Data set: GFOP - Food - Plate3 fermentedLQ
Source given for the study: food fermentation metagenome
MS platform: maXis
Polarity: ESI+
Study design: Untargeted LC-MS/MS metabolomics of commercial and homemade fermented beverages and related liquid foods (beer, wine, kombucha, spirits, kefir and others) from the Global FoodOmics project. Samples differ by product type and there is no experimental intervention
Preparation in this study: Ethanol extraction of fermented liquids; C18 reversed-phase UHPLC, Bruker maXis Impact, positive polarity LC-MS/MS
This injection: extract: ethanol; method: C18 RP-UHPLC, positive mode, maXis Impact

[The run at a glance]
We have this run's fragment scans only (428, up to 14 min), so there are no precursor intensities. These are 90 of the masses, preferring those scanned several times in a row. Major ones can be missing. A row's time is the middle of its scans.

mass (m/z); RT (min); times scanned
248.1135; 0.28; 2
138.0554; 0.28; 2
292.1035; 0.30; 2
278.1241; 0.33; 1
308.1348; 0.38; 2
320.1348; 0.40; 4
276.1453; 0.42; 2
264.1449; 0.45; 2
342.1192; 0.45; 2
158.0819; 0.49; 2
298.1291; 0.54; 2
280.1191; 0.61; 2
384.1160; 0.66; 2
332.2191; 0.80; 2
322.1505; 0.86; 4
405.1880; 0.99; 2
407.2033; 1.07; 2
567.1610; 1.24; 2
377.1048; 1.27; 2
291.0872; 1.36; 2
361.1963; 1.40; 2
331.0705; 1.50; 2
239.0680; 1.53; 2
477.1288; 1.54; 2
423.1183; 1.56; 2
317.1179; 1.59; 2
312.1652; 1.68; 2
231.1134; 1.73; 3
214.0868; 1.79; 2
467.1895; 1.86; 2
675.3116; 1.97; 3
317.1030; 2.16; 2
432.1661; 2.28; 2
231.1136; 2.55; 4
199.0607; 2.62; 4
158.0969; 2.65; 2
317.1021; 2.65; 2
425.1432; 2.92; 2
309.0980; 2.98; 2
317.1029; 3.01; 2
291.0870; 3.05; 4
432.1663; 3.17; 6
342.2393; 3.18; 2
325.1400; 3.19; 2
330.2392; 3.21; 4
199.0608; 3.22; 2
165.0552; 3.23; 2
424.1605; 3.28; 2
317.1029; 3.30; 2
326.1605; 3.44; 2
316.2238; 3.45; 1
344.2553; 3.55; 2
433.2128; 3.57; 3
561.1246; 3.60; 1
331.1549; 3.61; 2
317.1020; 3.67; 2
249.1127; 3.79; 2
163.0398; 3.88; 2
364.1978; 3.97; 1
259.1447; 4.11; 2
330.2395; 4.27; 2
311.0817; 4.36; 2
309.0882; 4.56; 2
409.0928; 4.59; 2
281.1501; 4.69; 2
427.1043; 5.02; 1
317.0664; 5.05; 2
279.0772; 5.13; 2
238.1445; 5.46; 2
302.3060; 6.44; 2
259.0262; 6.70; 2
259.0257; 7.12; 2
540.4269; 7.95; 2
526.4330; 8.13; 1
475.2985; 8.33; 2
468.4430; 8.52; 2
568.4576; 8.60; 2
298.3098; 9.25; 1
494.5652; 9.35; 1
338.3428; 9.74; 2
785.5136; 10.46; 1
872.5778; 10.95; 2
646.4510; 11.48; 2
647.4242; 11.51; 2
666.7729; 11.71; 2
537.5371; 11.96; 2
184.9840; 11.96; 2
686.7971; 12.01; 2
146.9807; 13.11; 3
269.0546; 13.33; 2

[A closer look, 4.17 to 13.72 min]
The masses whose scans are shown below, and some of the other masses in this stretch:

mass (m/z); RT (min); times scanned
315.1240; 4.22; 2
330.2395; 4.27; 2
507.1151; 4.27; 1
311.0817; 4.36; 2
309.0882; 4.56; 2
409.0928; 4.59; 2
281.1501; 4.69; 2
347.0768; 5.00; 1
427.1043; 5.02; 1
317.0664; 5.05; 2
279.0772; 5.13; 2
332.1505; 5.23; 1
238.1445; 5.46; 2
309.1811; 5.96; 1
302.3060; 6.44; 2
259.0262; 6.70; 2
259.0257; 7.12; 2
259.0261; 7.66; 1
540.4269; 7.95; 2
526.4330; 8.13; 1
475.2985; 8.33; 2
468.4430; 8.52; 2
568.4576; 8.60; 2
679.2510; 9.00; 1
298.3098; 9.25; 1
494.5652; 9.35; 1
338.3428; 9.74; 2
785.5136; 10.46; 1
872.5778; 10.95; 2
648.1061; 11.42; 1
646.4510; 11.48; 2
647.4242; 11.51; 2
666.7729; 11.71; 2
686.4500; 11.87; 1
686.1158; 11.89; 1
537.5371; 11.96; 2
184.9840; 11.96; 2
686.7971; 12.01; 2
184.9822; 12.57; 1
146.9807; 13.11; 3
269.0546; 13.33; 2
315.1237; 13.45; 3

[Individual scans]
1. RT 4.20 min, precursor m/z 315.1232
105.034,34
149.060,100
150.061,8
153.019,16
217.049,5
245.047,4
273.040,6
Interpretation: [M+H]+ of C18H18O5, probably Diethylene glycol dibenzoate, O=C(OCCOCCOC(=O)c1ccccc1)c1ccccc1. Confidence 0.82.
Peak assignments: 153.019: C7H5O4+; 149.060: C9H9O2+; 105.034: C7H5O+ benzoyl
Structure candidates for C18H18O5 [M+H]+, most likely first: Diethylene glycol dibenzoate, O=C(OCCOCCOC(=O)c1ccccc1)c1ccccc1 0.82; something else 0.18

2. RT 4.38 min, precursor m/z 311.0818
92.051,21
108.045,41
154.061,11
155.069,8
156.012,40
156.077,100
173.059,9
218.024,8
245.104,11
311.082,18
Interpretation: [M+H]+ of C12H14N4O4S, probably Sulfadimethoxine, COc1cc(NS(=O)(=O)c2ccc(N)cc2)nc(OC)n1. Confidence 0.79. Likely class: Benzene and substituted derivatives.
Peak assignments: 311.082: C12H15N4O4S+ (precursor); 245.104: C12H13N4O2+; 218.024: C6H8N3O4S+; 156.077: C6H10N3O2+; 156.012: C6H6NO2S+; 154.061: C6H8N3O2+; 108.045: C6H6NO+; 92.051: C6H6N+
Structure candidates for C12H14N4O4S [M+H]+, most likely first: Sulfadimethoxine, COc1cc(NS(=O)(=O)c2ccc(N)cc2)nc(OC)n1 0.79; sulphamoprine, COc1cc(OC)nc(NS(=O)(=O)c2ccc(N)cc2)n1 0.09; Sulfadoxine, COc1ncnc(NS(=O)(=O)c2ccc(N)cc2)c1OC 0.05; something else 0.07

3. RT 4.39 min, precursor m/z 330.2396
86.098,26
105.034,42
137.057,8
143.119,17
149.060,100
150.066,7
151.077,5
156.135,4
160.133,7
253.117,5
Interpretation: Tentative composition C16H32N3O4+. Another ion of the same compound would help confirm this. Confidence 0.79.
Peak assignments: 160.133: C8H18NO2+; 151.077: C9H11O2+; 149.060: C9H9O2+; 143.119: C7H15N2O+; 105.034: C7H5O+; 86.098: C5H12N+

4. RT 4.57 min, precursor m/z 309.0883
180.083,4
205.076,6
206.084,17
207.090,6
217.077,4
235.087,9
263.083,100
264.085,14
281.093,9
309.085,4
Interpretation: [M+H]+ of C17H12N2O4, probably Flazin, O=C(O)c1cc2c([nH]c3ccccc32)c(-c2ccc(CO)o2)n1. Confidence 0.81. Likely class: Harmala alkaloids.
Peak assignments: 309.085: C17H13N2O4+ (precursor); 281.093: C16H13N2O3+; 263.083: C16H11N2O2+; 235.087: C15H11N2O+; 206.084: C14H10N2+•; 205.076: C14H9N2+
Structure candidates for C17H12N2O4 [M+H]+, most likely first: Flazin, O=C(O)c1cc2c([nH]c3ccccc32)c(-c2ccc(CO)o2)n1 0.81; something else 0.19

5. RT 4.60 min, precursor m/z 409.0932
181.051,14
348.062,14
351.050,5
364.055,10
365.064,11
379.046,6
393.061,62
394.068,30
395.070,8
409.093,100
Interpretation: C22H17O8+; most likely C22H16O8 as [M+H]+. No structure assigned. Confidence 0.71.
Peak assignments: 409.093: C22H17O8+ (precursor); 394.068: C21H14O8+•; 393.061: C21H13O8+; 379.046: C20H11O8+; 351.050: C19H11O7+; 181.051: C9H9O4+
Structure candidates for C22H16O8 [M+H]+, most likely first: COc1cc2oc3c(c2cc1OC)C(=O)c1oc2cc(OC)c(OC)cc2c1C3=O 0.15; something else 0.85

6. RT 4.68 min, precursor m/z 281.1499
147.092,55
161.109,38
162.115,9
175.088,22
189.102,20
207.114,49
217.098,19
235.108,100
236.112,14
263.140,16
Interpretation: C14H21N2O4+; most likely C14H20N2O4 as [M+H]+. No structure assigned. Confidence 0.99.
Peak assignments: 263.140: C14H19N2O3+; 217.098: C12H13N2O2+; 207.114: C11H15N2O2+; 189.102: C11H13N2O+; 175.088: C10H11N2O+; 161.109: C10H13N2+; 147.092: C9H11N2+

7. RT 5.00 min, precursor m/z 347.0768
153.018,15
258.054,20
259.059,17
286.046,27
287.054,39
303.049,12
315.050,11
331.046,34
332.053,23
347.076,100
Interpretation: Composition C17H15O8+; not identified further. This scan alone may not settle the call.

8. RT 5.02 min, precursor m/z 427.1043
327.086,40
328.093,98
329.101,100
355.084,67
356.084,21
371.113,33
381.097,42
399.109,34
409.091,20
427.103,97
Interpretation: Precursor loses CO to 399.109. No confident formula. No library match.

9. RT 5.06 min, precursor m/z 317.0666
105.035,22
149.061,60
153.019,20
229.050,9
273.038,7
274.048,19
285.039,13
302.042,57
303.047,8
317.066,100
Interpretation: Composition C16H13O7+; not identified further. Confidence 0.98. Likely class: Flavonoids. This scan alone may not settle the call.
Peak assignments: 317.066: C16H13O7+ (precursor); 274.048: C14H10O6+•; 229.050: C13H9O4+; 153.019: C7H5O4+; 149.061: C9H9O2+

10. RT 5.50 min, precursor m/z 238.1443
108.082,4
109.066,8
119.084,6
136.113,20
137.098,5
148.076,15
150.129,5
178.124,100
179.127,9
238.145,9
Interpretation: C13H20NO3+; most likely C13H19NO3 as [M+H]+. No structure assigned. Confidence 0.88.
Peak assignments: 238.145: C13H20NO3+ (precursor); 178.124: C11H16NO+; 150.129: C10H16N+; 148.076: C9H10NO+; 136.113: C9H14N+

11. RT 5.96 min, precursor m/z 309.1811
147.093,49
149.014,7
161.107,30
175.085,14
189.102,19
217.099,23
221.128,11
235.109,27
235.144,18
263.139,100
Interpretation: Precursor loses C2H6O to 263.139. By mass alone: 147.093 C9H11N2+. No confident formula. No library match.

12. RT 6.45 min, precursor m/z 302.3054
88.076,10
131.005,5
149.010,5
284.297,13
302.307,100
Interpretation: Composition C18H40NO2+; not identified further. Confidence 0.98.
Peak assignments: 302.307: C18H40NO2+ (precursor); 284.297: C18H38NO+

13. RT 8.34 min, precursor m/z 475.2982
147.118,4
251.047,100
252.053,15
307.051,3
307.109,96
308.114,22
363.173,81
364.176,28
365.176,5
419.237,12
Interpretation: C28H44O4P+; most likely C28H43O4P as [M+H]+. No structure assigned. Confidence 0.90. Likely class: Organic phosphoric acids and derivatives.
Peak assignments: 419.237: C24H36O4P+; 363.173: C20H28O4P+; 307.109: C16H20O4P+; 251.047: C12H12O4P+

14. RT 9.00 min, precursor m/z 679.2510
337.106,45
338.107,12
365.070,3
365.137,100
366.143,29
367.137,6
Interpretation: Formula candidates: C35H39N2O12+ 0.16. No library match.

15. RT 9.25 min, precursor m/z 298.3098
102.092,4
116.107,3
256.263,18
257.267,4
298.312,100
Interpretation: Tentative composition C19H40NO+. This scan alone may not settle the call.

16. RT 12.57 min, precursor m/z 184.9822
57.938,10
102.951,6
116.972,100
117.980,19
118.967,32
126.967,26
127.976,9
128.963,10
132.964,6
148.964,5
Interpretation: Reads as inorganic or metal-containing ion. Confidence 0.80.

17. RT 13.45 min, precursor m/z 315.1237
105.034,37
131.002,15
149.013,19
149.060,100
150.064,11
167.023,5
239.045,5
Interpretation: [M+H]+ of C18H18O5: Diethylene glycol dibenzoate, O=C(OCCOCCOC(=O)c1ccccc1)c1ccccc1, or an isomer much like it. Confidence 0.94.
Peak assignments: 149.060: C9H9O2+; 105.034: C7H5O+
Structure candidates for C18H18O5 [M+H]+, most likely first: Diethylene glycol dibenzoate, O=C(OCCOCCOC(=O)c1ccccc1)c1ccccc1 0.41; something else 0.59

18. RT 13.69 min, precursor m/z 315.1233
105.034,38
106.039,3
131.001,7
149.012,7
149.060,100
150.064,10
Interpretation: [M+H]+ of C18H18O5: Diethylene glycol dibenzoate, O=C(OCCOCCOC(=O)c1ccccc1)c1ccccc1, or an isomer much like it. Confidence 0.94.
Peak assignments: 149.060: C9H9O2+; 105.034: C7H5O+
Structure candidates for C18H18O5 [M+H]+, most likely first: Diethylene glycol dibenzoate, O=C(OCCOCCOC(=O)c1ccccc1)c1ccccc1 0.41; something else 0.59

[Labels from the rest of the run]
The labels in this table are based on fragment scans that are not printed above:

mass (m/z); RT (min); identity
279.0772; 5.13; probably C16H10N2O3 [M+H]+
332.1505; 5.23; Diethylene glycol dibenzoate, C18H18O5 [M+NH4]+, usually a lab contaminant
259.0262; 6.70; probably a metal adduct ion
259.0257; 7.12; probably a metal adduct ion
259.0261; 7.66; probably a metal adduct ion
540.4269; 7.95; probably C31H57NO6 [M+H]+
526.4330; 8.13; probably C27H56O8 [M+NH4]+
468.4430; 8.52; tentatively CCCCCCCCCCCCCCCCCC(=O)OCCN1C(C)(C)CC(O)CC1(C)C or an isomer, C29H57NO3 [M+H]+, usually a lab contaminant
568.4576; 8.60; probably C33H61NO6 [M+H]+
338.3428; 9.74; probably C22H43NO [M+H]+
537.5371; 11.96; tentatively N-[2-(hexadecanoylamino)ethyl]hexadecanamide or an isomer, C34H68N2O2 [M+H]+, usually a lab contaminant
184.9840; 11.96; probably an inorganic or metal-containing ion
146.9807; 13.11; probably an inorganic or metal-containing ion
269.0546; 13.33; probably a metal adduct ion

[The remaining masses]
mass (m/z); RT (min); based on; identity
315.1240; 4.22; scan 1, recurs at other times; likely Diethylene glycol dibenzoate, C18H18O5 [M+H]+, usually a lab contaminant (perhaps background, or a peak's tail)
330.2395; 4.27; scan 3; tentatively C16H32N3O4+
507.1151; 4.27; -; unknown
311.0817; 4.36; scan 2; likely Sulfadimethoxine, C12H14N4O4S [M+H]+, often an added standard
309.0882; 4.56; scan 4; likely Flazin, C17H12N2O4 [M+H]+
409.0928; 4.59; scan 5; probably C22H16O8 [M+H]+
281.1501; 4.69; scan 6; probably C14H20N2O4 [M+H]+
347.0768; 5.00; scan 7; probably C17H15O8+
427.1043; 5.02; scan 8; unknown
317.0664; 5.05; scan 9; probably C16H13O7+
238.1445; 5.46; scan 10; probably C13H19NO3 [M+H]+
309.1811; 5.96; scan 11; unknown
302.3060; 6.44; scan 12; C18H40NO2+
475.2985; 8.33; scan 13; probably C28H43O4P [M+H]+
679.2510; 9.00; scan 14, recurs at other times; unknown (perhaps background, or a peak's tail)
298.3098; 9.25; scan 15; tentatively C19H40NO+
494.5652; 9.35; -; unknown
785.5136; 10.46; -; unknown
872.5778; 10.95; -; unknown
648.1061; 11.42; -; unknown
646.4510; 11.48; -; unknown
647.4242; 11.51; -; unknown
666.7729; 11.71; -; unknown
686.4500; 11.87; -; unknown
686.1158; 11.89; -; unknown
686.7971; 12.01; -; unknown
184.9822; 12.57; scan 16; probably an inorganic or metal-containing ion
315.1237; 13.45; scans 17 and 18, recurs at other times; Diethylene glycol dibenzoate or an isomer, C18H18O5 [M+H]+, usually a lab contaminant (perhaps background, or a peak's tail)